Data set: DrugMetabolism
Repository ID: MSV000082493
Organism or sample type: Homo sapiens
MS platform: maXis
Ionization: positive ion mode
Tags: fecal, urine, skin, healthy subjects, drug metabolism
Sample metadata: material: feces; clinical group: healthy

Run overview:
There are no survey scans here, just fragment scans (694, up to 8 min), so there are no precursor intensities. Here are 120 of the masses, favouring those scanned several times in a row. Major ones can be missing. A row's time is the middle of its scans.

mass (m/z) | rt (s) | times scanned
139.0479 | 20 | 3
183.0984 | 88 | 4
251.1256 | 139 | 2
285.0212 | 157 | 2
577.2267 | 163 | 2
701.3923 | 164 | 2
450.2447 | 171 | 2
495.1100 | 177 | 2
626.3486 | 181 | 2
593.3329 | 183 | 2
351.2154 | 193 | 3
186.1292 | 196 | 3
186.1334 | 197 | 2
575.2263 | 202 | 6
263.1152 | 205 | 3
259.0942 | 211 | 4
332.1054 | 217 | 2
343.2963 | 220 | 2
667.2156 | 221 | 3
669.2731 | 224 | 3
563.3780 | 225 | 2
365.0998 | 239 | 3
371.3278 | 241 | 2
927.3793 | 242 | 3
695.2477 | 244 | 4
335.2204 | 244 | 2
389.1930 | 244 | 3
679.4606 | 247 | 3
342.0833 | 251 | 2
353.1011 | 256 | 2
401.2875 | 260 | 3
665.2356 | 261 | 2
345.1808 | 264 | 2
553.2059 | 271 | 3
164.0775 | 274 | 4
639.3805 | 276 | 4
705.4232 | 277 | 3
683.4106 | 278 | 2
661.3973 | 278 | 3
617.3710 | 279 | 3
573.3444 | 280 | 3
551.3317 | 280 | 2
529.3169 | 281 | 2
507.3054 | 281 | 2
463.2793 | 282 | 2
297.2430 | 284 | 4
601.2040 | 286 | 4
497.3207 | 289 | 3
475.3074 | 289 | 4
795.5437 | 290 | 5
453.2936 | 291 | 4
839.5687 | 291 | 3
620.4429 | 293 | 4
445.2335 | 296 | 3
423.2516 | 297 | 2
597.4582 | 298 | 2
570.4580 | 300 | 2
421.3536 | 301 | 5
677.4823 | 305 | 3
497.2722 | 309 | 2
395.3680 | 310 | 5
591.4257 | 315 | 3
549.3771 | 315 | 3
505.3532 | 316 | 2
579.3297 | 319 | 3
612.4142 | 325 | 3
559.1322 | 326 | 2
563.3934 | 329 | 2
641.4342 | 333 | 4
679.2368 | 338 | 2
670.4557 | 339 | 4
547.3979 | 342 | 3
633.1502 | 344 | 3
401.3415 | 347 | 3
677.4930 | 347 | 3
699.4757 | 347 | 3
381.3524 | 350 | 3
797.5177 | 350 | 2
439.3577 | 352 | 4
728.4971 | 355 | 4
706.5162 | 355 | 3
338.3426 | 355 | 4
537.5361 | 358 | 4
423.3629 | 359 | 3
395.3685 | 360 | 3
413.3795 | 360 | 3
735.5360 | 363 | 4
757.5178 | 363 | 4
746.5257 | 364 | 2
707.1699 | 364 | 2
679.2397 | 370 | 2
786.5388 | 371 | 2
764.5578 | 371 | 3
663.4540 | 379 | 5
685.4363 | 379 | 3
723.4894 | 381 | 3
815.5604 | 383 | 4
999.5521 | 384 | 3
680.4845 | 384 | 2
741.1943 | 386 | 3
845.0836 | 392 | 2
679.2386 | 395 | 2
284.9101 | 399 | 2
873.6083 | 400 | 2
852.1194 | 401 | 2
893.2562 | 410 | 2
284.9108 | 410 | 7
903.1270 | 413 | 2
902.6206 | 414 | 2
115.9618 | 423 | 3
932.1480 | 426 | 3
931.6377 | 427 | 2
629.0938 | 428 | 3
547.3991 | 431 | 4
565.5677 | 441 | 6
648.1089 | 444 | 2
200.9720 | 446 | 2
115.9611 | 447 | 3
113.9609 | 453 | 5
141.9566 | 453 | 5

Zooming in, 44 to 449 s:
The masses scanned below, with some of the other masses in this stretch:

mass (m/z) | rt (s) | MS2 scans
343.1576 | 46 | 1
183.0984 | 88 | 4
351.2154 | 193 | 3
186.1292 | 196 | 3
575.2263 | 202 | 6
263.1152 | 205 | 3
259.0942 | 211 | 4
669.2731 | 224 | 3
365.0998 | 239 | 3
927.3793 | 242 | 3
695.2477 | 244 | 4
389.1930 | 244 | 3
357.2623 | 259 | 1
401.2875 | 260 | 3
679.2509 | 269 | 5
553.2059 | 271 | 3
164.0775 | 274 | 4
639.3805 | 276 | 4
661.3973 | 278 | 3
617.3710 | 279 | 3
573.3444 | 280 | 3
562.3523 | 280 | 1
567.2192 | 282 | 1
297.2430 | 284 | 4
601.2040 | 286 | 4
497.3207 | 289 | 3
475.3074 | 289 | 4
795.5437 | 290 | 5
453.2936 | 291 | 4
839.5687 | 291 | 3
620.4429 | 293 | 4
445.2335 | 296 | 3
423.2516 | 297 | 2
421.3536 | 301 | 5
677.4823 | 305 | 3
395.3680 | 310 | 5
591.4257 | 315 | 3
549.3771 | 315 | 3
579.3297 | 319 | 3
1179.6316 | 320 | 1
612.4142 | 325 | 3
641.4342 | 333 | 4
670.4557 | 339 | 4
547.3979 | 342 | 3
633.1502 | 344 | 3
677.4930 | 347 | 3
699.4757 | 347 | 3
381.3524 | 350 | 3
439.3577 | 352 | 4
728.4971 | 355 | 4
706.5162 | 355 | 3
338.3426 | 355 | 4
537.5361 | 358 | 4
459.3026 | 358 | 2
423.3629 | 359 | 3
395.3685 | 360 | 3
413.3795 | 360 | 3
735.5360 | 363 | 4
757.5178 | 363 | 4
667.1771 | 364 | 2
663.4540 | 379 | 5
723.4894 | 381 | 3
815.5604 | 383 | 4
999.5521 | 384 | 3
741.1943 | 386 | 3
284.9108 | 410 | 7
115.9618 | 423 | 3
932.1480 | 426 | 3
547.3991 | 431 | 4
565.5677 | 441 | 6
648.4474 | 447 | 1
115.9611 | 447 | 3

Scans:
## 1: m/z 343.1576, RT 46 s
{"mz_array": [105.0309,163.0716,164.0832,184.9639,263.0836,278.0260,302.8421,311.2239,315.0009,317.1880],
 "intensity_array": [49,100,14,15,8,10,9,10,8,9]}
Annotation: Ion formula probably C20H23O5+. This scan alone may not settle the call. Some main peaks are unassigned, so the spectrum may be mixed.

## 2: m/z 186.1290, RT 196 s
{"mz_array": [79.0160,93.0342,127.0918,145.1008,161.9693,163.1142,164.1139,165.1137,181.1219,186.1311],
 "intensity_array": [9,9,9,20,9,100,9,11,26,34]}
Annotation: By mass alone: 145.1008 C11H13+.

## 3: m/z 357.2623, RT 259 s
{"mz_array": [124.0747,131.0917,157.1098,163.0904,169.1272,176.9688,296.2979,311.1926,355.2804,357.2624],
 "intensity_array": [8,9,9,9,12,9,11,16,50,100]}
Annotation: Unassigned.

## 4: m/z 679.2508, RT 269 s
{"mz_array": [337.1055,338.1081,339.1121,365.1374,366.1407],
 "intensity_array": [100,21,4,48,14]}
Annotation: Ion formula probably C38H40NaO10+. This ion alone may not settle the call. Estimated probability 0.51.

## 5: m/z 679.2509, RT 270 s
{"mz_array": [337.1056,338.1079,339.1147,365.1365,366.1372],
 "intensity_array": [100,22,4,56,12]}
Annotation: Ion formula probably C38H40NaO10+. This ion alone may not settle the call. Estimated probability 0.66.

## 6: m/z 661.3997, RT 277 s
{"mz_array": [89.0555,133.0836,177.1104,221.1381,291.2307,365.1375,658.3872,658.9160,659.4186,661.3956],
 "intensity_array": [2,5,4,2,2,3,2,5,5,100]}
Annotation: Ion formula probably C30H61O15+.

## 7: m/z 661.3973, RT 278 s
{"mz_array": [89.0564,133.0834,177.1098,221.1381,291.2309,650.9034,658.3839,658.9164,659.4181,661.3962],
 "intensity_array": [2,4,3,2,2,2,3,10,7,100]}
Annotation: Ion formula probably C30H61O15+.

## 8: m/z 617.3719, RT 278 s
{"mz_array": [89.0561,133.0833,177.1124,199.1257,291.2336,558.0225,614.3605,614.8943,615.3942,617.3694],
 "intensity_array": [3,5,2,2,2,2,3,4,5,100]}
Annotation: Ion formula probably C28H57O14+. This scan alone may not settle the call.

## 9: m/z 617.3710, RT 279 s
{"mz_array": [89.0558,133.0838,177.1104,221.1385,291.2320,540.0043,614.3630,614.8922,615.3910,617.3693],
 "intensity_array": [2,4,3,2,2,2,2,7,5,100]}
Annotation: Ion formula probably C28H57O14+. This scan alone may not settle the call.

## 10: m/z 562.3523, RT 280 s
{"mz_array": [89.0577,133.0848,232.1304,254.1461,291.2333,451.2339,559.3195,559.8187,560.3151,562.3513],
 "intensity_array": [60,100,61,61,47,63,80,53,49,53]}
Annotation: By mass alone: 89.0577 C4H9O2+. Commonly read as 89.0577 (polyethylene glycol unit), though other structures fit.

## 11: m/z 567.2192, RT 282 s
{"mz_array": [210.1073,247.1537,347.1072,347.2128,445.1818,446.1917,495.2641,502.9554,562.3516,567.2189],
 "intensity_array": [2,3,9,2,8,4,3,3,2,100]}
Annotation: Ion formula probably C29H36NaO10+.

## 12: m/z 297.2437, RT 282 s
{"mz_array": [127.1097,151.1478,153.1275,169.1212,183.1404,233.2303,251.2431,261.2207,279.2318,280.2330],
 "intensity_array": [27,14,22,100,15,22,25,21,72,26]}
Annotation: Ion formula probably C18H33O3+. Estimated probability 0.79.
Peak assignments: 127.1097 C8H15O+ | 151.1478 C11H19+ | 153.1275 C10H17O+ | 169.1212 C10H17O2+ | 261.2207 C18H29O+ | 279.2318 C18H31O2+

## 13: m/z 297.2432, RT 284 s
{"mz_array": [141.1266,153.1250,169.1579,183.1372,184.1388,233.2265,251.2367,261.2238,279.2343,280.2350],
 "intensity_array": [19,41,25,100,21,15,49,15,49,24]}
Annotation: Likely formula C18H32O3 ([M+H]+, ion C18H33O3+). Estimated probability 0.84.
Peak assignments: 141.1266 C9H17O+ | 153.1250 C10H17O+ | 169.1579 C11H21O+ | 183.1372 C11H19O2+ | 233.2265 C17H29+ | 251.2367 C17H31O+

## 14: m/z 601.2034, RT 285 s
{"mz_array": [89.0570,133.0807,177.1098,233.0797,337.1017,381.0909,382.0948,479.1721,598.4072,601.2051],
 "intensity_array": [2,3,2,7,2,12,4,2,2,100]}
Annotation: Ion formula probably C25H38NaO15+. The call may need more than this one scan.

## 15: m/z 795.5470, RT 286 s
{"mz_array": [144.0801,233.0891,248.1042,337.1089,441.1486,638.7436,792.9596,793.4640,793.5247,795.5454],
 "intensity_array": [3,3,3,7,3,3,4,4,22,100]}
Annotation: Ion formula probably C39H80NaO14+. This ion alone may not settle the call.

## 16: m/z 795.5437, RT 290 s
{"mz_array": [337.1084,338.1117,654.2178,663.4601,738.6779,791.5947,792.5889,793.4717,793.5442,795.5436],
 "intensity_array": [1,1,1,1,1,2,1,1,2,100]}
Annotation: Ion formula probably C39H80NaO14+. This ion alone may not settle the call.

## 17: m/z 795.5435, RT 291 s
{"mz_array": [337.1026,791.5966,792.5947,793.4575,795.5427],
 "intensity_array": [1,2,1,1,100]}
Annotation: Ion formula probably C39H80NaO14+. This ion alone may not settle the call.

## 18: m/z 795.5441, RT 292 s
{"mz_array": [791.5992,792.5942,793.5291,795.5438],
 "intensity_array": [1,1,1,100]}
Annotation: Ion formula probably C39H80NaO14+. This ion alone may not settle the call.

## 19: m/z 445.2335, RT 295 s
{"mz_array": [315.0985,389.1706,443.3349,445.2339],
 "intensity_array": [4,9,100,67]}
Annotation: Ion formula probably C20H39NaO7P+. Some main peaks are unassigned, so the spectrum may be mixed.

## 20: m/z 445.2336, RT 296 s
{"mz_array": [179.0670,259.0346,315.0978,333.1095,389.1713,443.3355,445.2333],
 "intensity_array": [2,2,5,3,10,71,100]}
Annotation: Ion formula probably C20H39NaO7P+.

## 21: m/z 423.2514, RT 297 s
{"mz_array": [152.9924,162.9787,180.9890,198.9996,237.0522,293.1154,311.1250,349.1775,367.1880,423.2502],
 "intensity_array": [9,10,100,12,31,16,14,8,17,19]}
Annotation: Likely dibutyl 2-dibutoxyphosphorylbutanedioate, CCCCOC(=O)CC(C(=O)OCCCC)P(=O)(OCCCC)OCCCC (C20H39O7P, [M+H]+). Estimated probability 0.76.
Peak assignments: 152.9924 C3H6O5P+ | 162.9787 C4H4O5P+ | 180.9890 C4H6O6P+ | 237.0522 C8H14O6P+ | 293.1154 C12H22O6P+ | 311.1250 C12H24O7P+ | 349.1775 C16H30O6P+ | 367.1880 C16H32O7P+ | 423.2502 C20H40O7P+ precursor
Ranked candidates for C20H39O7P [M+H]+: dibutyl 2-dibutoxyphosphorylbutanedioate, CCCCOC(=O)CC(C(=O)OCCCC)P(=O)(OCCCC)OCCCC (0.76) | none of these (0.24)

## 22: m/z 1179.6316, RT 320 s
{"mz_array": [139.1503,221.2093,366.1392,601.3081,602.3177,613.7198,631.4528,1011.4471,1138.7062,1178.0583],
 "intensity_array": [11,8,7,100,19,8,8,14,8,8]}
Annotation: Ion formula probably C56H102NaO20P2+. This ion alone may not settle the call. Some main peaks are unassigned, so the spectrum may be mixed.

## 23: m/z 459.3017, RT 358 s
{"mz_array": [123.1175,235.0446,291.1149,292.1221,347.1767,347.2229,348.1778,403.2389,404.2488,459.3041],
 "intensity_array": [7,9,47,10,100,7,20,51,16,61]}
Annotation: Tentatively bis(2,4-ditert-butylphenyl) hydrogen phosphite, CC(C)(C)c1ccc(OP(O)Oc2ccc(C(C)(C)C)cc2C(C)(C)C)c(C(C)(C)C)c1 (C28H43O3P, [M+H]+). Estimated probability 0.50. Class: Benzene and substituted derivatives.
Peak assignments: 123.1175 C9H15+ | 291.1149 C16H20O3P+ | 347.1767 C20H28O3P+ | 403.2389 C24H36O3P+
Ranked candidates for C28H43O3P [M+H]+: bis(2,4-ditert-butylphenyl) hydrogen phosphite, CC(C)(C)c1ccc(OP(O)Oc2ccc(C(C)(C)C)cc2C(C)(C)C)c(C(C)(C)C)c1 (0.50) | bis(2,6-ditert-butylphenyl) hydrogen phosphite, CC(C)(C)c1cccc(C(C)(C)C)c1OP(O)Oc1c(C(C)(C)C)cccc1C(C)(C)C (0.03) | none of these (0.47)

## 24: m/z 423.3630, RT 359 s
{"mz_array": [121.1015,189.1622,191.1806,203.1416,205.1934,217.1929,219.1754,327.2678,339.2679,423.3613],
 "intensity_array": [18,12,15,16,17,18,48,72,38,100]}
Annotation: Likely formula C30H46O ([M+H]+, ion C30H47O+). Estimated probability 0.81.
Peak assignments: 121.1015 C9H13+ | 189.1622 C14H21+ | 203.1416 C14H19O+ | 205.1934 C15H25+ | 217.1929 C16H25+ | 219.1754 C15H23O+ | 327.2678 C23H35O+ | 339.2679 C24H35O+ | 423.3613 C30H47O+ precursor

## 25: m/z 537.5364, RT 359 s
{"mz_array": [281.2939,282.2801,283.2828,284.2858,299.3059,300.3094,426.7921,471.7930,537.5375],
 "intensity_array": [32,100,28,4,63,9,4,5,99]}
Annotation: Tentatively N-[2-(hexadecanoylamino)ethyl]hexadecanamide, CCCCCCCCCCCCCCCC(=O)NCCNC(=O)CCCCCCCCCCCCCCC or a related isomer (C34H68N2O2, [M+H]+). Estimated probability 0.63. Class: Fatty Acyls.
Peak assignments: 281.2939 C18H37N2+ | 282.2801 C18H36NO+ | 299.3059 C18H39N2O+ | 537.5375 C34H69N2O2+ precursor

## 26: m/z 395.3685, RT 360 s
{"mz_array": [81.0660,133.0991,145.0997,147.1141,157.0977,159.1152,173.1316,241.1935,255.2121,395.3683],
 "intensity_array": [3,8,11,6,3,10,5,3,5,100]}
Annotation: Ion formula probably C29H47+. Estimated probability 0.88. Class: Steroids and steroid derivatives.
Peak assignments: 133.0991 C10H13+ | 145.0997 C11H13+ | 159.1152 C12H15+ | 173.1316 C13H17+ | 241.1935 C18H25+ | 255.2121 C19H27+ | 395.3683 C29H47+ precursor
Ranked candidates: Ikshusterol, CCC(CCC(C)C1CCC2C3C(O)C=C4CC(O)CCC4(C)C3CCC12C)C(C)C as [M+H-2H2O]+ (0.19) | Stigmast-4-ene-3,6-diol, CCC(CCC(C)C1CCC2C3CC(O)C4=CC(O)CCC4(C)C3CCC12C)C(C)C as [M+H-2H2O]+ (0.04) | CCC(CCC(C)C1CCC2C3C=CC4=CC=CCC4(C)C3CCC12C)C(C)C as [M+H]+ (0.04) | none of these (0.73)

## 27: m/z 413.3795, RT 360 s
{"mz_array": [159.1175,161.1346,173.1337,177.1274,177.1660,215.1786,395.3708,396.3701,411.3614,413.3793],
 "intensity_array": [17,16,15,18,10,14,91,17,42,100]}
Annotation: The ion is C29H49O+. This scan alone may not settle the call.

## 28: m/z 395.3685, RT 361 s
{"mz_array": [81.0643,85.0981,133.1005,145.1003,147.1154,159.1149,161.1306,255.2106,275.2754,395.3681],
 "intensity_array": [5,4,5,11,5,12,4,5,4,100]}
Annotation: Ion formula probably C29H47+. Estimated probability 0.55.
Peak assignments: 133.1005 C10H13+ | 145.1003 C11H13+ | 147.1154 C11H15+ | 159.1149 C12H15+ | 161.1306 C12H17+ | 255.2106 C19H27+ | 395.3681 C29H47+ precursor
Ranked candidates: Ikshusterol, CCC(CCC(C)C1CCC2C3C(O)C=C4CC(O)CCC4(C)C3CCC12C)C(C)C as [M+H-2H2O]+ (0.19) | CCC(C=CC(C)C1CCC2C3CC=C4C=CCCC4(C)C3CCC12C)C(C)C as [M+H]+ (0.06) | none of these (0.75)

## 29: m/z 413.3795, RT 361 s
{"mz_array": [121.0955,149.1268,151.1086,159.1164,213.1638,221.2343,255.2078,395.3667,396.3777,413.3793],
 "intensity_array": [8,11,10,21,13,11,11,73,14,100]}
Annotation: Ion formula probably C29H49O+. Estimated probability 0.54.
Peak assignments: 159.1164 C12H15+ | 213.1638 C16H21+ | 255.2078 C19H27+ | 395.3667 C29H47+ | 413.3793 C29H49O+ precursor
Ranked candidates for C29H48O [M+H]+: Vitamin D5, C=C1CCC(O)CC1=CC=C1CCCC2(C)C1CCC2C(C)CCC(CC)C(C)C (0.13) | CC(C)C(C)CCC(C)C1CCC2(C)C3=CC=C4CC(O)CCC4(C)C3CCC12C (0.04) | none of these (0.83)

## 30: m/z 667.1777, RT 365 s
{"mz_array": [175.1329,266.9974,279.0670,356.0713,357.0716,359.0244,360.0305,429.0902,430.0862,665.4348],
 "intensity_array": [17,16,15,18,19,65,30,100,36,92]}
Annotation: Reads as siloxane background ion. This scan alone may not settle the call. Estimated probability 0.91.

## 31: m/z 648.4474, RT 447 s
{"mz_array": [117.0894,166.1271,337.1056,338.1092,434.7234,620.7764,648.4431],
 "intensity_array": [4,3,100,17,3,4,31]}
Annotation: Formula candidates: C37H62NO8+, score 0.12.

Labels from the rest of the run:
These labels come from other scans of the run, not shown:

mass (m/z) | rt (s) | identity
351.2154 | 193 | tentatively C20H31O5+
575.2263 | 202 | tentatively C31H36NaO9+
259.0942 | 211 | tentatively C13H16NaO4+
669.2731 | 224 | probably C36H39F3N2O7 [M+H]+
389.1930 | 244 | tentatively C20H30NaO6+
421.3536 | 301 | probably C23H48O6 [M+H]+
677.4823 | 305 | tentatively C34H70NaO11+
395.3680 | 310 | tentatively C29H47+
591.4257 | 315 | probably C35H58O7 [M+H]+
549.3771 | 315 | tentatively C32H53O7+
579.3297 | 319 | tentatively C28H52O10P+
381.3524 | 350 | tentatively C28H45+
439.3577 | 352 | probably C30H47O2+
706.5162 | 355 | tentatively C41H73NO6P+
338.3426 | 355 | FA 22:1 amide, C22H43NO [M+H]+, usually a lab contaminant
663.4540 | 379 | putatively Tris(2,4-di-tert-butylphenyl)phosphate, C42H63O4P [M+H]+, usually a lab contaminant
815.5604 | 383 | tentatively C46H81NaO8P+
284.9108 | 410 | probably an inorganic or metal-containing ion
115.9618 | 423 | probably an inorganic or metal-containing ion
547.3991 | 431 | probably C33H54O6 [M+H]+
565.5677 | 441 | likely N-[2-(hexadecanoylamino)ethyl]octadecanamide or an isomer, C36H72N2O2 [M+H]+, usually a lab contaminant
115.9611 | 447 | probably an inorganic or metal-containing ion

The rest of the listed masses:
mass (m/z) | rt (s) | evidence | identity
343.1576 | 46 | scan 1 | tentatively C20H23O5+ (the spectrum may be mixed)
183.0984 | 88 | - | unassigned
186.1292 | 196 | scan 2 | unassigned
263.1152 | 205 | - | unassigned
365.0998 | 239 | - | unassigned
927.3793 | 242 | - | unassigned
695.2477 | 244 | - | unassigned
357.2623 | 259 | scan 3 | unassigned
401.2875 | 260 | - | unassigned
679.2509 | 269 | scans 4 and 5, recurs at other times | tentatively C38H40NaO10+ (perhaps background, or a peak's tail)
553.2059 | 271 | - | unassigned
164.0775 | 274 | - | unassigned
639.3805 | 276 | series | likely an ethoxylated polymer, in a series 44.026 Da apart in neutral mass
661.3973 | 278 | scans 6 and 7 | tentatively C30H61O15+, in a PEG-type series, so probably a contaminant
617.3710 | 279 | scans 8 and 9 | tentatively C28H57O14+, in a PEG-type series, so probably a contaminant
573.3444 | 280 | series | likely an ethoxylated polymer, in a series 44.026 Da apart in neutral mass
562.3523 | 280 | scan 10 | unassigned
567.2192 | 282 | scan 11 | tentatively C29H36NaO10+
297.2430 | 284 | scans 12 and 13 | probably C18H32O3 [M+H]+
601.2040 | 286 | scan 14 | tentatively C25H38NaO15+
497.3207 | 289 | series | likely an ethoxylated polymer, in a series 44.026 Da apart in neutral mass
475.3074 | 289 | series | likely an ethoxylated polymer, in a series 44.026 Da apart in neutral mass
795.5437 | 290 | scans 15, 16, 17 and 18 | tentatively C39H80NaO14+
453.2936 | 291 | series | likely an ethoxylated polymer, in a series 44.026 Da apart in neutral mass
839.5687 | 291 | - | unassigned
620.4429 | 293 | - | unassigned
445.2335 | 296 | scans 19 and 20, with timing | probably [M+Na]+ of the molecule that gives 423.2516 (likely dibutyl 2-dibutoxyphosphorylbutanedioate), usually a lab contaminant
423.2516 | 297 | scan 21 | likely dibutyl 2-dibutoxyphosphorylbutanedioate, C20H39O7P [M+H]+, usually a lab contaminant
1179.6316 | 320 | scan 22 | tentatively C56H102NaO20P2+ (the spectrum may be mixed)
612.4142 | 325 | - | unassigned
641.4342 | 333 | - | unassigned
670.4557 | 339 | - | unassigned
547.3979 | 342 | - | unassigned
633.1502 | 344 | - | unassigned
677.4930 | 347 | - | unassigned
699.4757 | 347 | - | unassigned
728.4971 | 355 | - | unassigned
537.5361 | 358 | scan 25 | tentatively N-[2-(hexadecanoylamino)ethyl]hexadecanamide or an isomer, C34H68N2O2 [M+H]+, usually a lab contaminant
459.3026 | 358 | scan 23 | tentatively bis(2,4-ditert-butylphenyl) hydrogen phosphite, C28H43O3P [M+H]+, usually a lab contaminant
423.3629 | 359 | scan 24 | probably C30H46O [M+H]+
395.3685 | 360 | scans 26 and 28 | tentatively C29H47+
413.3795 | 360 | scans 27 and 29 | probably C29H49O+
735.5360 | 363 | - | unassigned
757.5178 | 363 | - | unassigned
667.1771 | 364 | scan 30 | probably a siloxane background ion
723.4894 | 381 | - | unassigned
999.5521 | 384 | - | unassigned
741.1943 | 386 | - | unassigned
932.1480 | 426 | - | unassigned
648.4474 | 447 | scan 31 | unassigned

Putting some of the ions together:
- At 297 s, 2 masses probably come from one molecule, likely dibutyl 2-dibutoxyphosphorylbutanedioate (C20H39O7P), usually a lab contaminant: 423.2516 [M+H]+ and 445.2335 [M+Na]+.